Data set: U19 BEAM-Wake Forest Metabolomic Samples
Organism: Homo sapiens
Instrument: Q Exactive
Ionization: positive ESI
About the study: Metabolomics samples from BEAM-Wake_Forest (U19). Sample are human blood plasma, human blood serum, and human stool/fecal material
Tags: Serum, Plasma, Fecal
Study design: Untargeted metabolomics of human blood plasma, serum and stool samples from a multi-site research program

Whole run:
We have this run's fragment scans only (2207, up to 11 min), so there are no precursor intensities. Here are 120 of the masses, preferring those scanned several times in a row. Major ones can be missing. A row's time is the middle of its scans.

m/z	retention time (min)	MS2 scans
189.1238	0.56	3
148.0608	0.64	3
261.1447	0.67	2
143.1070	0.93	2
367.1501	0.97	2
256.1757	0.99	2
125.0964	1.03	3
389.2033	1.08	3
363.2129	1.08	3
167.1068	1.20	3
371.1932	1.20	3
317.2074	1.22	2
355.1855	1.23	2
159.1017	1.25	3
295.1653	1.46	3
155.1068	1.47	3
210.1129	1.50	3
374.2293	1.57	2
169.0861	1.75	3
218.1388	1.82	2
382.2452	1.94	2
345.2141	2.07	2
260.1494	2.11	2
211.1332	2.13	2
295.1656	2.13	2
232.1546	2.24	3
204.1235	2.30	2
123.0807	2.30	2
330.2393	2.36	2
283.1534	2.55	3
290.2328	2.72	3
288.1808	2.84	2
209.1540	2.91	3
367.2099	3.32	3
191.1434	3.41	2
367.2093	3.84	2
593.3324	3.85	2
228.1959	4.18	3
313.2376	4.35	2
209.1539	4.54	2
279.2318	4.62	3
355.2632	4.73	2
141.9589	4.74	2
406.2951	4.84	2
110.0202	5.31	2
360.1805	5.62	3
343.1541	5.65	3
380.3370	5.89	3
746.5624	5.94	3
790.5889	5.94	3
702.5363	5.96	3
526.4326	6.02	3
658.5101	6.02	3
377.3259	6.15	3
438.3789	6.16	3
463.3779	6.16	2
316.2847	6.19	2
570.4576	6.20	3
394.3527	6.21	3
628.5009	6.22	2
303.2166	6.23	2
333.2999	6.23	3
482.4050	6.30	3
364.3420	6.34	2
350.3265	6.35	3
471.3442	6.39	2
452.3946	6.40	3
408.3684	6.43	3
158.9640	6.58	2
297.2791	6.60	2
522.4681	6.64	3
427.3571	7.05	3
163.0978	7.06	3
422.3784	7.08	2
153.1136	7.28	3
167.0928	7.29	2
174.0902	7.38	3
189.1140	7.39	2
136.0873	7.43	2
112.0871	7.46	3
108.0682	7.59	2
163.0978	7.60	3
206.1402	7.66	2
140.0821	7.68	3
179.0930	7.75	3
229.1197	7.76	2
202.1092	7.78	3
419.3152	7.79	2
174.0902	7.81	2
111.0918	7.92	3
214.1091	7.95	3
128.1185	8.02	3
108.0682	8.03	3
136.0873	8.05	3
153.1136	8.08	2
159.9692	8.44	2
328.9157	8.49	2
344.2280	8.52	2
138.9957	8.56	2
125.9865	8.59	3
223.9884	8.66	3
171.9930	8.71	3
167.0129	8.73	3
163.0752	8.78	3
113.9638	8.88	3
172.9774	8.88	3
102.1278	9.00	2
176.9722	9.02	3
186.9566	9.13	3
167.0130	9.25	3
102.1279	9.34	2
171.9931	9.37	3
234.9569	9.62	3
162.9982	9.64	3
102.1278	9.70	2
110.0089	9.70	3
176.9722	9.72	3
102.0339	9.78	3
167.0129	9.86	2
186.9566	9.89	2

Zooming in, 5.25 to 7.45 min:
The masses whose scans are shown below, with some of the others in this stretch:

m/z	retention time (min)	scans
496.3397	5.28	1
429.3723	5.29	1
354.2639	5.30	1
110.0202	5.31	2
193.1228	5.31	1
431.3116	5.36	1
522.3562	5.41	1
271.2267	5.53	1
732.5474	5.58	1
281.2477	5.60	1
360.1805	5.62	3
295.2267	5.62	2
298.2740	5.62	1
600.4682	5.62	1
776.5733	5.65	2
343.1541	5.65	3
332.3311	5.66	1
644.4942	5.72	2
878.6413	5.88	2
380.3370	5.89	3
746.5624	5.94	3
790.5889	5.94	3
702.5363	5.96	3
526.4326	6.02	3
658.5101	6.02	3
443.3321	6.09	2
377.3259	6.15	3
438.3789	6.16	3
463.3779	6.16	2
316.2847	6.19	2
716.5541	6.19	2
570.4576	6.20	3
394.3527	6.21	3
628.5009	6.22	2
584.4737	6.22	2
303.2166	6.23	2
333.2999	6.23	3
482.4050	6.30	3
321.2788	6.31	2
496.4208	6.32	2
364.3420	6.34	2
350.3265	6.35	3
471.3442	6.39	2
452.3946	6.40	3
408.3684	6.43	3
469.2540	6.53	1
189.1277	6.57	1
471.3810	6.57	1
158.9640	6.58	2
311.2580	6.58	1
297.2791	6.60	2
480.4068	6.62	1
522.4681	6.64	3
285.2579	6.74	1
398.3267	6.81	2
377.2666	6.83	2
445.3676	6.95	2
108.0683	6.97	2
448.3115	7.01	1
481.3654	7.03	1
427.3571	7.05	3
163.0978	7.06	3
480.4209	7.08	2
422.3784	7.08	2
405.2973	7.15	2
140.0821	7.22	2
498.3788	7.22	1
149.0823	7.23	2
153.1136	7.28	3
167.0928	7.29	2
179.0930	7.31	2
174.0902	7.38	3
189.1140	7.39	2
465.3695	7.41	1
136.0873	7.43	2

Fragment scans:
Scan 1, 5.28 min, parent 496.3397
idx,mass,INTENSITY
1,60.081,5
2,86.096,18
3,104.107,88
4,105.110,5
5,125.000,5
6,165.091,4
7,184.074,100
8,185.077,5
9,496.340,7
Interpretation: Lipid: LPC 16:0 (C24H50NO7P, [M+H]+). Branching and the place of the chain on the backbone are not determined.
Annotated peaks: 496.340 C24H51NO7P+ (precursor) | 184.074 C5H15NO4P+ | 165.091 C10H13O2+ | 125.000 C2H6O4P+ | 104.107 C5H14NO+ | 86.096 C5H12N+ | 60.081 C3H10N+

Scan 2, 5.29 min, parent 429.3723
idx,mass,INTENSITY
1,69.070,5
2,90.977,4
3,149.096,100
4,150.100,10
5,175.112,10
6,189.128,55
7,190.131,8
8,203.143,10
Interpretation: The ion is C29H49O2+. Estimated probability 1.00.
Annotated peaks: 203.143 C14H19O+ | 189.128 C13H17O+ | 175.112 C12H15O+ | 149.096 C10H13O+ | 69.070 C5H9+

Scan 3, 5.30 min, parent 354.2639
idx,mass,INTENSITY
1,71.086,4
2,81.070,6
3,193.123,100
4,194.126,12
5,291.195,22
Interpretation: Likely formula C20H32O4 ([M+NH4]+, ion C20H36NO4+). Estimated probability 0.91.
Annotated peaks: 291.195 C18H27O3+ | 193.123 C12H17O2+ loss of C8H19NO2 | 81.070 C6H9+ | 71.086 C5H11+

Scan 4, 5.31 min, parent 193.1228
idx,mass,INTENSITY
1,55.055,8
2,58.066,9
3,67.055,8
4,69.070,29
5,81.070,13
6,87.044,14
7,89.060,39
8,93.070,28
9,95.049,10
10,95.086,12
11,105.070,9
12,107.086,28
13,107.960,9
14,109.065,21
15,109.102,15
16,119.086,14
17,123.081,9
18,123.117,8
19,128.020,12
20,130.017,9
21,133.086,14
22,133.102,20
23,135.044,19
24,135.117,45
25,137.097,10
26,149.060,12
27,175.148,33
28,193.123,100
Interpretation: The ion is C12H17O2+. Estimated probability 0.99.
Annotated peaks: 193.123 C12H17O2+ (precursor) | 149.060 C9H9O2+ loss of C3H8 | 137.097 C9H13O+ loss of C3H4O | 135.117 C10H15+ loss of C2H2O2 | 135.044 C8H7O2+ loss of C4H10 | 133.102 C10H13+ loss of C2H4O2 | 123.117 C9H15+ loss of C3H2O2 | 123.081 C8H11O+ loss of C4H6O | 119.086 C9H11+ loss of C3H6O2 | 109.102 C8H13+ loss of C4H4O2 | 109.065 C7H9O+ loss of C5H8O | 107.086 C8H11+ loss of C4H6O2 | 105.070 C8H9+ loss of C4H8O2 | 95.086 C7H11+ loss of C5H6O2 | 95.049 C6H7O+ loss of C6H10O | 93.070 C7H9+ loss of C5H8O2 | 87.044 C4H7O2+ loss of C8H10 | 81.070 C6H9+ loss of C6H8O2 | 69.070 C5H9+ loss of C7H8O2 | 67.055 C5H7+ loss of C7H10O2 | 55.055 C4H7+ loss of C8H10O2

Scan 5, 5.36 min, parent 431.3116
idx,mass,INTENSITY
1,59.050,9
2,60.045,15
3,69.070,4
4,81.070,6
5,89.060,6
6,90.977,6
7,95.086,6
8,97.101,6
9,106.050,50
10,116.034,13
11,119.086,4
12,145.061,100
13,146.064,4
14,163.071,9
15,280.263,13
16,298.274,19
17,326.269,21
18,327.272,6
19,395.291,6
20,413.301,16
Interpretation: Likely formula C22H42N2O6 ([M+H]+, ion C22H43N2O6+). Estimated probability 0.99.
Annotated peaks: 413.301 C22H41N2O5+ loss of H2O | 395.291 C22H39N2O4+ loss of 2 H2O | 326.269 C19H36NO3+ loss of C3H7NO3 | 298.274 C18H36NO2+ loss of C4H7NO4 | 280.263 C18H34NO+ loss of C4H9NO5 | 163.071 C5H11N2O4+ | 145.061 C5H9N2O3+ | 119.086 C9H11+ | 116.034 C4H6NO3+ | 106.050 C3H8NO3+ | 97.101 C7H13+ | 95.086 C7H11+ | 81.070 C6H9+ | 69.070 C5H9+ | 60.045 C2H6NO+ | 59.050 C3H7O+

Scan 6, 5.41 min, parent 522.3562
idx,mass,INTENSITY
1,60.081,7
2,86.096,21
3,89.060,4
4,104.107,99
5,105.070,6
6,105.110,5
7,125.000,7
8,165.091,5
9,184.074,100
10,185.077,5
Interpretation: [M+H]+ of LPC 18:1, C26H52NO7P (rule-based lipid annotation). The chain is known only by its carbons and double bonds.
Annotated peaks: 184.074 C5H15NO4P+ | 165.091 C10H13O2+ | 125.000 C2H6O4P+ | 105.070 C8H9+ | 104.107 C5H14NO+ | 86.096 C5H12N+ | 60.081 C3H10N+

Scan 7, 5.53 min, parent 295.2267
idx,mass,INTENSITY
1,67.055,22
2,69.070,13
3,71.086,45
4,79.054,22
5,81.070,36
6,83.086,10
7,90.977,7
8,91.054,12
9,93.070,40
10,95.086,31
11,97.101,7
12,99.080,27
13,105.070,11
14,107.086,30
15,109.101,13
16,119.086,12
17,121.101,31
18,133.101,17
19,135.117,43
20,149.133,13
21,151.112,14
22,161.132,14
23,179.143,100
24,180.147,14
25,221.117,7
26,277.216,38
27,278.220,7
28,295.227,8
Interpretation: [M+H]+ of FA 18:3;O, C18H30O3; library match, given at the level the spectrum supports. The places of the oxygens and of any double bond are not determined.
Annotated peaks: 295.227 C18H31O3+ (precursor) | 277.216 C18H29O2+ loss of H2O | 179.143 C12H19O+ loss of C6H12O2 | 161.132 C12H17+ loss of C6H14O3 | 151.112 C10H15O+ loss of C8H16O2 | 149.133 C11H17+ loss of C7H14O3 | 135.117 C10H15+ loss of C8H16O3 | 133.101 C10H13+ loss of C8H18O3 | 121.101 C9H13+ loss of C9H18O3 | 119.086 C9H11+ loss of C9H20O3 | 109.101 C8H13+ loss of C10H18O3 | 107.086 C8H11+ loss of C10H20O3 | 105.070 C8H9+ loss of C10H22O3 | 99.080 C6H11O+ loss of C12H20O2 | 97.101 C7H13+ loss of C11H18O3 | 95.086 C7H11+ | 93.070 C7H9+ | 91.054 C7H7+ | 83.086 C6H11+ | 81.070 C6H9+ | 79.054 C6H7+ | 71.086 C5H11+ | 69.070 C5H9+ | 67.055 C5H7+

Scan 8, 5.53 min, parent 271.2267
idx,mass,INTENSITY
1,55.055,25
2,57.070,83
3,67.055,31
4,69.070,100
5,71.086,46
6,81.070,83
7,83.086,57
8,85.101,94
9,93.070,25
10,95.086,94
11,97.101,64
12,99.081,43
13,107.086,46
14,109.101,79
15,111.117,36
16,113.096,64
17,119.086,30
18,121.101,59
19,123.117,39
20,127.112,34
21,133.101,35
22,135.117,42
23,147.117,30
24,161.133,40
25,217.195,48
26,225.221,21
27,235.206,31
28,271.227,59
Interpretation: The ion is C16H31O3+. Estimated probability 1.00.
Annotated peaks: 271.227 C16H31O3+ (precursor) | 235.206 C16H27O+ loss of 2 H2O | 225.221 C15H29O+ loss of CH2O2 | 217.195 C16H25+ loss of 3 H2O | 147.117 C11H15+ | 135.117 C10H15+ | 133.101 C10H13+ | 127.112 C8H15O+ loss of C8H16O2 | 123.117 C9H15+ loss of C7H16O3 | 121.101 C9H13+ | 119.086 C9H11+ | 113.096 C7H13O+ loss of C9H18O2 | 111.117 C8H15+ loss of C8H16O3 | 109.101 C8H13+ loss of C8H18O3 | 107.086 C8H11+ | 99.081 C6H11O+ loss of C10H20O2 | 97.101 C7H13+ loss of C9H18O3 | 95.086 C7H11+ loss of C9H20O3 | 93.070 C7H9+ | 85.101 C6H13+ loss of C10H18O3 | 83.086 C6H11+ loss of C10H20O3 | 81.070 C6H9+ loss of C10H22O3 | 71.086 C5H11+ | 69.070 C5H9+ | 67.055 C5H7+ | 57.070 C4H9+ | 55.055 C4H7+

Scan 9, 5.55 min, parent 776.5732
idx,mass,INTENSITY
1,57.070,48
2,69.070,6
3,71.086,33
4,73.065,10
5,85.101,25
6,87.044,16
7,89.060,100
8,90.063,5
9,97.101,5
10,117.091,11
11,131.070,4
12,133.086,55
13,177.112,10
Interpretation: Likely formula C38H78O14 ([M+NH4]+, ion C38H82NO14+). Estimated probability 0.93.
Structure candidates for C38H78O14 [M+NH4]+, most likely first: CCCCCCCCCCCCOCCOCCOCCOCCOCCOCCOCCOCCOCCOCCOCCOCCOCCO: 0.47 | none of these: 0.53
Annotated peaks: 177.112 C8H17O4+ | 133.086 C6H13O3+ | 131.070 C6H11O3+ | 117.091 C6H13O2+ | 97.101 C7H13+ | 89.060 C4H9O2+ | 87.044 C4H7O2+ | 85.101 C6H13+ | 73.065 C4H9O+ | 71.086 C5H11+ | 69.070 C5H9+ | 57.070 C4H9+

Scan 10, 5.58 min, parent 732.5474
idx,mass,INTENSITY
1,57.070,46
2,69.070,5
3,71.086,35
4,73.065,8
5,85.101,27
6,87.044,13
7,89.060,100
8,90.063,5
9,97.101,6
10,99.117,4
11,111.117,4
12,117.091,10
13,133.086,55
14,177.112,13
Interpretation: Likely formula C36H74O13 ([M+NH4]+, ion C36H78NO13+). Estimated probability 0.92. Class: Organooxygen compounds.
Structure candidates for C36H74O13 [M+NH4]+, most likely first: CCCCCCCCCCCCOCCOCCOCCOCCOCCOCCOCCOCCOCCOCCOCCOCCO: 0.46 | none of these: 0.54
Annotated peaks: 177.112 C8H17O4+ | 133.086 C6H13O3+ | 117.091 C6H13O2+ | 111.117 C8H15+ | 99.117 C7H15+ | 97.101 C7H13+ | 89.060 C4H9O2+ | 87.044 C4H7O2+ | 85.101 C6H13+ | 73.065 C4H9O+ | 71.086 C5H11+ | 69.070 C5H9+ | 57.070 C4H9+

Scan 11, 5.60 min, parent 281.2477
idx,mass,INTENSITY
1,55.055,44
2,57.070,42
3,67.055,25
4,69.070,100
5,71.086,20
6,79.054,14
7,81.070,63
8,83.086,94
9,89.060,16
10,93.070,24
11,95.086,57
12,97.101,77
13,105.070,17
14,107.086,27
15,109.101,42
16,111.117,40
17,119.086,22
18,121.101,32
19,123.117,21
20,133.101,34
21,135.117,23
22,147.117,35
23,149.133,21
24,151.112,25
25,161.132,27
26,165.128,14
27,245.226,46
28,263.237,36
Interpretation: The ion is C18H33O2+. Estimated probability 1.00.
Annotated peaks: 263.237 C18H31O+ loss of H2O | 245.226 C18H29+ loss of 2 H2O | 165.128 C11H17O+ loss of C7H16O | 151.112 C10H15O+ loss of C8H18O | 149.133 C11H17+ loss of C7H16O2 | 147.117 C11H15+ | 135.117 C10H15+ loss of C8H18O2 | 133.101 C10H13+ | 123.117 C9H15+ loss of C9H18O2 | 121.101 C9H13+ loss of C9H20O2 | 119.086 C9H11+ | 111.117 C8H15+ loss of C10H18O2 | 109.101 C8H13+ loss of C10H20O2 | 107.086 C8H11+ loss of C10H22O2 | 105.070 C8H9+ | 97.101 C7H13+ loss of C11H20O2 | 95.086 C7H11+ loss of C11H22O2 | 93.070 C7H9+ loss of C11H24O2 | 83.086 C6H11+ loss of C12H22O2 | 81.070 C6H9+ | 79.054 C6H7+ | 71.086 C5H11+ | 69.070 C5H9+ | 67.055 C5H7+ | 57.070 C4H9+ | 55.055 C4H7+

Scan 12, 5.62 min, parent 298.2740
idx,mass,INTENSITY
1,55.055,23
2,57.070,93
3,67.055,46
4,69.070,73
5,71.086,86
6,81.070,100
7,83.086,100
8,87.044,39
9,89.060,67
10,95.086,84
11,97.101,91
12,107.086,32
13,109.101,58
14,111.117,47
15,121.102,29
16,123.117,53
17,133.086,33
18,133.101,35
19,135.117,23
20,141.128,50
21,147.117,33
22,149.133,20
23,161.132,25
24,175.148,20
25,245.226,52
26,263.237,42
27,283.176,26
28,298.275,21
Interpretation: The ion is C18H36NO2+. Estimated probability 1.00. Class: Fatty Acyls.
Annotated peaks: 298.275 C18H36NO2+ (precursor) | 263.237 C18H31O+ loss of H2O + NH3 | 245.226 C18H29+ loss of 2 H2O + NH3 | 161.132 C12H17+ | 149.133 C11H17+ | 147.117 C11H15+ | 141.128 C9H17O+ loss of C9H19NO | 135.117 C10H15+ | 133.101 C10H13+ | 123.117 C9H15+ loss of C9H21NO2 | 121.102 C9H13+ | 111.117 C8H15+ loss of C10H21NO2 | 109.101 C8H13+ loss of C10H23NO2 | 107.086 C8H11+ | 97.101 C7H13+ | 95.086 C7H11+ | 87.044 C4H7O2+ | 83.086 C6H11+ | 81.070 C6H9+ | 71.086 C5H11+ | 69.070 C5H9+ | 67.055 C5H7+ | 57.070 C4H9+ | 55.055 C4H7+

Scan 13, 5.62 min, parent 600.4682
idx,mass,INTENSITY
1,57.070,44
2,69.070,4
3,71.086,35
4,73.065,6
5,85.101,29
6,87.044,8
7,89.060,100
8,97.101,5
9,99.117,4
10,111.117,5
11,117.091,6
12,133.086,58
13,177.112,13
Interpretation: Polidocanol, C30H62O10, [M+NH4]+, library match (level 2). SMILES CCCCCCCCCCCCOCCOCCOCCOCCOCCOCCOCCOCCOCCO Chain isomers are possible.
Annotated peaks: 177.112 C8H17O4+ | 133.086 C6H13O3+ | 117.091 C6H13O2+ | 111.117 C8H15+ | 99.117 C7H15+ | 97.101 C7H13+ | 89.060 C4H9O2+ | 87.044 C4H7O2+ | 85.101 C6H13+ | 73.065 C4H9O+ | 71.086 C5H11+ | 69.070 C5H9+ | 57.070 C4H9+

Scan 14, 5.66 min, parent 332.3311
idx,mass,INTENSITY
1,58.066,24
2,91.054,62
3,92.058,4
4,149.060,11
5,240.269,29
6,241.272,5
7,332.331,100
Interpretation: Benzyl-dimethyl-tetradecylammonium, CCCCCCCCCCCCCC[N+](C)(C)Cc1ccccc1 or a close isomer (C23H42N, [M]+). Estimated probability 0.96.
Annotated peaks: 332.331 C23H42N+ (precursor) | 240.269 C16H34N+ loss of C7H8 | 91.054 C7H7+ | 58.066 C3H8N+

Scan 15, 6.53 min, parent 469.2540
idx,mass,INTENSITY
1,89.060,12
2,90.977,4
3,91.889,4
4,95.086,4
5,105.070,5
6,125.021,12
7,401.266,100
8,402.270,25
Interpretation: Low-mass fragments fit 105.070 C8H9+, 89.060 C4H9O2+.

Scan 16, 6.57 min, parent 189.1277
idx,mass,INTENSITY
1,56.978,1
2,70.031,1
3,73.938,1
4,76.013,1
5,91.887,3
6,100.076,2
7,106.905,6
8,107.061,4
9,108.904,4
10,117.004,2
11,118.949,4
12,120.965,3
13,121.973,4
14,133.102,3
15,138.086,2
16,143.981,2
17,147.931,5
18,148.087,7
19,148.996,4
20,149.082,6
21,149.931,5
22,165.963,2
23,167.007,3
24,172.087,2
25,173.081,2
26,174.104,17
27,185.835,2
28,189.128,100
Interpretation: Tentative composition C13H17O+. This scan alone may not settle the call.

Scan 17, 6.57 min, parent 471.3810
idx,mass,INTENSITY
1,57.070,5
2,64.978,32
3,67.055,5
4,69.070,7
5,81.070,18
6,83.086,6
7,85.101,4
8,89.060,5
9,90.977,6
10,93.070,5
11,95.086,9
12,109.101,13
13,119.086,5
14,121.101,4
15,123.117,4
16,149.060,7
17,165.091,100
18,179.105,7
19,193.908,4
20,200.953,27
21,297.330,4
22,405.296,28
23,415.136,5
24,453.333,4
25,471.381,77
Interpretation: Low-mass fragments fit 109.101 C8H13+, 95.086 C7H11+, 83.086 C6H11+, 81.070 C6H9+, 69.070 C5H9+, 57.070 C4H9+.

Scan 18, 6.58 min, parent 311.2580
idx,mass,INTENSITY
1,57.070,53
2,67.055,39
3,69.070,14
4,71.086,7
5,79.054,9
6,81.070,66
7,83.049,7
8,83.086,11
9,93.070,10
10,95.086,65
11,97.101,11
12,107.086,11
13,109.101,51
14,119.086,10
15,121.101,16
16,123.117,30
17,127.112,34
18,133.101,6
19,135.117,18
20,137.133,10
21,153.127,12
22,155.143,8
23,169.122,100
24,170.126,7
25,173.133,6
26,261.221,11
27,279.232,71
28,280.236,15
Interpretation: Probably FA 18:2;O methyl ester, C19H34O3, as [M+H]+. Estimated probability 0.76.
Annotated peaks: 279.232 C18H31O2+ loss of CH4O | 261.221 C18H29O+ | 169.122 C10H17O2+ loss of C9H18O | 155.143 C10H19O+ loss of C9H16O2 | 153.127 C10H17O+ loss of C9H18O2 | 137.133 C10H17+ loss of C9H18O3 | 135.117 C10H15+ loss of C9H20O3 | 133.101 C10H13+ | 127.112 C8H15O+ loss of C11H20O2 | 123.117 C9H15+ loss of C10H20O3 | 121.101 C9H13+ loss of C10H22O3 | 119.086 C9H11+ | 109.101 C8H13+ | 107.086 C8H11+ | 97.101 C7H13+ | 95.086 C7H11+ | 93.070 C7H9+ | 83.086 C6H11+ | 83.049 C5H7O+ | 81.070 C6H9+ | 79.054 C6H7+ | 71.086 C5H11+ | 69.070 C5H9+ | 67.055 C5H7+ | 57.070 C4H9+

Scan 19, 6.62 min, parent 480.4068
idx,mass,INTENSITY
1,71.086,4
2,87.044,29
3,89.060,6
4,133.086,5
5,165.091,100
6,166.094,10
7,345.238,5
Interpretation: Likely formula C29H50O4 ([M+NH4]+, ion C29H54NO4+). Estimated probability 0.84.
Structure candidates for C29H50O4 [M+NH4]+, most likely first: Cc1c(C)c2c(c(C)c1O)CCC(C)(CCCC(C)CCCC(C)(O)CCCC(C)(C)O)O2: 0.13 | none of these: 0.87
Annotated peaks: 165.091 C10H13O2+ | 87.044 C4H7O2+ | 71.086 C5H11+

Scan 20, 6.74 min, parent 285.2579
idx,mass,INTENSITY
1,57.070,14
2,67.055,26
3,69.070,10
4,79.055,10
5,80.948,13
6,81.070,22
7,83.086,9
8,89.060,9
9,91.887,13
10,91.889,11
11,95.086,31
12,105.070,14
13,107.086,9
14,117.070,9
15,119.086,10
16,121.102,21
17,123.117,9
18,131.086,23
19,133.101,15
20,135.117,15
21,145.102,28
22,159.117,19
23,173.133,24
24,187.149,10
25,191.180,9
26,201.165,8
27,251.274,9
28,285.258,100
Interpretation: Tentative composition C21H33+. Estimated probability 0.62.
Annotated peaks: 285.258 C21H33+ (precursor) | 191.180 C14H23+ loss of C7H10 | 187.149 C14H19+ loss of C7H14 | 173.133 C13H17+ loss of C8H16 | 159.117 C12H15+ loss of C9H18 | 145.102 C11H13+ loss of C10H20 | 135.117 C10H15+ loss of C11H18 | 133.101 C10H13+ loss of C11H20 | 131.086 C10H11+ loss of C11H22 | 123.117 C9H15+ loss of C12H18 | 121.102 C9H13+ loss of C12H20 | 119.086 C9H11+ loss of C12H22 | 117.070 C9H9+ loss of C12H24 | 107.086 C8H11+ loss of C13H22 | 105.070 C8H9+ loss of C13H24 | 95.086 C7H11+ loss of C14H22 | 83.086 C6H11+ | 81.070 C6H9+ | 79.055 C6H7+ | 69.070 C5H9+ | 67.055 C5H7+ | 57.070 C4H9+

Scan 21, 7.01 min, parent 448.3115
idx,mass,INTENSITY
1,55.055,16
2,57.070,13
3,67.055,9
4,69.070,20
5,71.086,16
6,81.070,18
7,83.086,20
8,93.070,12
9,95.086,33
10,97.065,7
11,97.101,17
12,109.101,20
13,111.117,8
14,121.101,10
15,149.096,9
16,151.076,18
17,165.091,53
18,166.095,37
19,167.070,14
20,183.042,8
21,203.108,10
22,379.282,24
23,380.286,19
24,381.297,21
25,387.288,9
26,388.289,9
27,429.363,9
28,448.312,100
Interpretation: Low-mass fragments fit 165.091 C10H13O2+, 151.076 C9H11O2+, 149.096 C10H13O+, 121.101 C9H13+, 111.117 C8H15+, 109.101 C8H13+, 97.101 C7H13+, 97.065 C6H9O+, 95.086 C7H11+, 93.070 C7H9+, 83.086 C6H11+, 81.070 C6H9+, 71.086 C5H11+, 69.070 C5H9+, 67.055 C5H7+, 57.070 C4H9+, 55.055 C4H7+.

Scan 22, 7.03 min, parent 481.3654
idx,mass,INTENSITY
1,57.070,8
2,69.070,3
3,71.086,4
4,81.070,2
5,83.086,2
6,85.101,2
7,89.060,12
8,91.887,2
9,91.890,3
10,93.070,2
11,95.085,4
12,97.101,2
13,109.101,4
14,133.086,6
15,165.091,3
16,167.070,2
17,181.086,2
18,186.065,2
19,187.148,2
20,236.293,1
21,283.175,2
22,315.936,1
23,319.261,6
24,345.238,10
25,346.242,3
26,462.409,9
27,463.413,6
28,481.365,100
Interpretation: Low-mass fragments fit 133.086 C6H13O3+, 109.101 C8H13+, 97.101 C7H13+, 95.085 C7H11+, 93.070 C7H9+, 89.060 C4H9O2+, 85.101 C6H13+, 83.086 C6H11+, 81.070 C6H9+, 71.086 C5H11+, 69.070 C5H9+, 57.070 C4H9+.

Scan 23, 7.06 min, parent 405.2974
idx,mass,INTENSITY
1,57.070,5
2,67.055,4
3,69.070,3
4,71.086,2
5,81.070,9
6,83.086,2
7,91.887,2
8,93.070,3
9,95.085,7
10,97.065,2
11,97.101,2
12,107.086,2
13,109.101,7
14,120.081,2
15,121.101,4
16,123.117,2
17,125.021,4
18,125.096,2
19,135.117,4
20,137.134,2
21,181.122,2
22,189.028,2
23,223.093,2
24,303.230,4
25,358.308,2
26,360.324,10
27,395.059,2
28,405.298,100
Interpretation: Low-mass fragments fit 135.117 C10H15+, 125.096 C8H13O+, 123.117 C9H15+, 121.101 C9H13+, 120.081 C8H10N+, 109.101 C8H13+, 107.086 C8H11+, 97.101 C7H13+, 97.065 C6H9O+, 95.085 C7H11+, 93.070 C7H9+, 83.086 C6H11+, 81.070 C6H9+, 71.086 C5H11+, 69.070 C5H9+, 67.055 C5H7+, 57.070 C4H9+.

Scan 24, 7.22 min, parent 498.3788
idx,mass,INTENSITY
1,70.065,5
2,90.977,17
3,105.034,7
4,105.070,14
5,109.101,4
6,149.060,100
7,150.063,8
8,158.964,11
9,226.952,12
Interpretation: Tentatively 2-[2-[2-(2-tridecoxyethoxy)ethoxy]ethoxy]ethyl benzoate, CCCCCCCCCCCCCOCCOCCOCCOCCOC(=O)c1ccccc1 or a related isomer (C28H48O6, [M+NH4]+). Estimated probability 0.64.
Annotated peaks: 149.060 C9H9O2+ | 109.101 C8H13+ | 105.070 C8H9+ | 105.034 C7H5O+

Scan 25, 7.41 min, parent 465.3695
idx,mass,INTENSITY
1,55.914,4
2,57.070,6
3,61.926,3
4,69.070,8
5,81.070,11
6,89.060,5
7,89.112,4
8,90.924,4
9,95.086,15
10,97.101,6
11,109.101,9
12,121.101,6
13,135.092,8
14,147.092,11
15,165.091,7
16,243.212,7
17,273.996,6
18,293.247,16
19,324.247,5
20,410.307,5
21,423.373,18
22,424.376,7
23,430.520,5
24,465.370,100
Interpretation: Low-mass fragments fit 147.092 C9H11N2+, 135.092 C8H11N2+, 121.101 C9H13+, 109.101 C8H13+, 97.101 C7H13+, 95.086 C7H11+, 89.060 C4H9O2+, 81.070 C6H9+, 69.070 C5H9+, 57.070 C4H9+.

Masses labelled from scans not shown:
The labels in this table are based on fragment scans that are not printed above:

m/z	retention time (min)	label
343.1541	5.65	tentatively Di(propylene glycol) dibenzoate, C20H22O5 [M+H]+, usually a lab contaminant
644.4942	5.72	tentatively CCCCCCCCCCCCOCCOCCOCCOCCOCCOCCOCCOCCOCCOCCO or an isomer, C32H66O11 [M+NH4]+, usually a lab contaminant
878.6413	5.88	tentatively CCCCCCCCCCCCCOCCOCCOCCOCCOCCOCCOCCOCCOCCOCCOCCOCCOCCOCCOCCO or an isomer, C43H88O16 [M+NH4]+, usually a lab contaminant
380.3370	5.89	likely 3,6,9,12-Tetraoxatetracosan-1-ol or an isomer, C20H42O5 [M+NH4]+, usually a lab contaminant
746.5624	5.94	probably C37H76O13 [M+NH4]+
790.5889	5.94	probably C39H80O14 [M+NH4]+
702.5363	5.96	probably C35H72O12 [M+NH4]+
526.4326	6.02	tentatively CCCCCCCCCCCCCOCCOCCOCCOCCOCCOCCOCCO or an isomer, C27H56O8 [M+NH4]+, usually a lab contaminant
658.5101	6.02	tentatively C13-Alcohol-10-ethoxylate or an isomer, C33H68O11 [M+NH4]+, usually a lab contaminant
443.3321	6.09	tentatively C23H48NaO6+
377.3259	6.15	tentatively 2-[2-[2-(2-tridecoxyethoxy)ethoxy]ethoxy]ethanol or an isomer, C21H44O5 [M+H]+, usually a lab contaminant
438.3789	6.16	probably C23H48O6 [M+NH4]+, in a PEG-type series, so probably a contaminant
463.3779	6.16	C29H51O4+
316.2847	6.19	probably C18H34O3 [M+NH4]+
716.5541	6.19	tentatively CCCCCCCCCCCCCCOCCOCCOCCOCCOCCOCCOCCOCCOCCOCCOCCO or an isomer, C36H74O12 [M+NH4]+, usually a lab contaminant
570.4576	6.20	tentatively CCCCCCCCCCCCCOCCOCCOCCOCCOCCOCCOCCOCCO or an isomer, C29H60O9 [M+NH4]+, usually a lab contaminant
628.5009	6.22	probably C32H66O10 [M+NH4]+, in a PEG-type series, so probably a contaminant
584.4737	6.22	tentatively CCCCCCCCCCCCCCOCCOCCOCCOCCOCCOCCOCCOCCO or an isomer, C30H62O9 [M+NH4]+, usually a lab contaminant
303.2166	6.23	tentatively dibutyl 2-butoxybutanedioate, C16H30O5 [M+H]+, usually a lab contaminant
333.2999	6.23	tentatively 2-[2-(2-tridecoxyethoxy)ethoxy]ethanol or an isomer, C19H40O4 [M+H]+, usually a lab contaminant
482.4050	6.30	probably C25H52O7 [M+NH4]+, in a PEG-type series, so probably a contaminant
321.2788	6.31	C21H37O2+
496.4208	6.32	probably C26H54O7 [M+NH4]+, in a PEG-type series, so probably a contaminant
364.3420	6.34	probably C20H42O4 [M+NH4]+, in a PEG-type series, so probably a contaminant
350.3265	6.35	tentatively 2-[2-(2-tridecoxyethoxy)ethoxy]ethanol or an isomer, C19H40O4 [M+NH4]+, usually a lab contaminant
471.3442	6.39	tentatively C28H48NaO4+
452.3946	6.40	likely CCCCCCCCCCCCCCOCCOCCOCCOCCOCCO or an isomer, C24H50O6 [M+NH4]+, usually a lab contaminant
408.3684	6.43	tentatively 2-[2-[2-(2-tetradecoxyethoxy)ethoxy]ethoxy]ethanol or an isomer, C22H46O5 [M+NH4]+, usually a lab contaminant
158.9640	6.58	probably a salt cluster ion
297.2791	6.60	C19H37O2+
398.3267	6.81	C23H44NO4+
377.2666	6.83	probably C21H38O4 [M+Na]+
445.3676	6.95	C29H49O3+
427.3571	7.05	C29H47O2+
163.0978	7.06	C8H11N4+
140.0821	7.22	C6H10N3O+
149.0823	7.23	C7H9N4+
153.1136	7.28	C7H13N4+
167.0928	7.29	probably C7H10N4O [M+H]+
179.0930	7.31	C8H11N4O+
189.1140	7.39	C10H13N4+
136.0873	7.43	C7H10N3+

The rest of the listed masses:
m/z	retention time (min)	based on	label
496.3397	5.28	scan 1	LPC 16:0, C24H50NO7P [M+H]+
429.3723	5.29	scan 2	C29H49O2+
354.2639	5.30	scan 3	probably C20H32O4 [M+NH4]+
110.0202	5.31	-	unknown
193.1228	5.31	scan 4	C12H17O2+
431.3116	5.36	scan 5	probably C22H42N2O6 [M+H]+
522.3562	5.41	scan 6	LPC 18:1, C26H52NO7P [M+H]+
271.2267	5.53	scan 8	C16H31O3+
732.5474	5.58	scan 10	probably C36H74O13 [M+NH4]+, in a PEG-type series, so probably a contaminant
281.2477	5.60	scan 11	C18H33O2+
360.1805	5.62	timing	probably [M+NH4]+ of the molecule that gives 343.1541 (tentatively Di(propylene glycol) dibenzoate), usually a lab contaminant
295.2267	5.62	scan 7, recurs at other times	putatively FA 18:3;O, C18H30O3 [M+H]+ (perhaps background, or a peak's tail)
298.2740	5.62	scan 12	C18H36NO2+
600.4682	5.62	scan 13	putatively Polidocanol or an isomer, C30H62O10 [M+NH4]+, usually a lab contaminant
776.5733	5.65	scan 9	probably C38H78O14 [M+NH4]+, in a PEG-type series, so probably a contaminant
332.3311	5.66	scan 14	Benzyl-dimethyl-tetradecylammonium or an isomer, C23H42N [M]+, usually a lab contaminant
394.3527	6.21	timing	probably [M+NH4]+ of the molecule that gives 377.3259 (C21H44O5), usually a lab contaminant
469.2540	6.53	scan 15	unknown
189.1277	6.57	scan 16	tentatively C13H17O+
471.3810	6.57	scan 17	unknown
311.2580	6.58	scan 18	likely FA 18:2;O methyl ester, C19H34O3 [M+H]+
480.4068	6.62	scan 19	probably C29H50O4 [M+NH4]+
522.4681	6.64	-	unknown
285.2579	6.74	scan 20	tentatively C21H33+
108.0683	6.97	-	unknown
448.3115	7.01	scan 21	unknown
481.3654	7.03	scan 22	unknown
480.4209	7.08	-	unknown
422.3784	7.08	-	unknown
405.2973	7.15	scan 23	unknown
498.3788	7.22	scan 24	tentatively 2-[2-[2-(2-tridecoxyethoxy)ethoxy]ethoxy]ethyl benzoate or an isomer, C28H48O6 [M+NH4]+, usually a lab contaminant
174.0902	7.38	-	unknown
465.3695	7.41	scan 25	unknown

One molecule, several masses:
- At 5.65 min, 2 masses probably come from one molecule, tentatively Di(propylene glycol) dibenzoate (C20H22O5), usually a lab contaminant: 343.1541 [M+H]+ and 360.1805 [M+NH4]+.
- At 6.15 min, 2 masses probably come from one molecule, tentatively 2-[2-[2-(2-tridecoxyethoxy)ethoxy]ethoxy]ethanol or an isomer (C21H44O5), usually a lab contaminant: 377.3259 [M+H]+ and 394.3527 [M+NH4]+.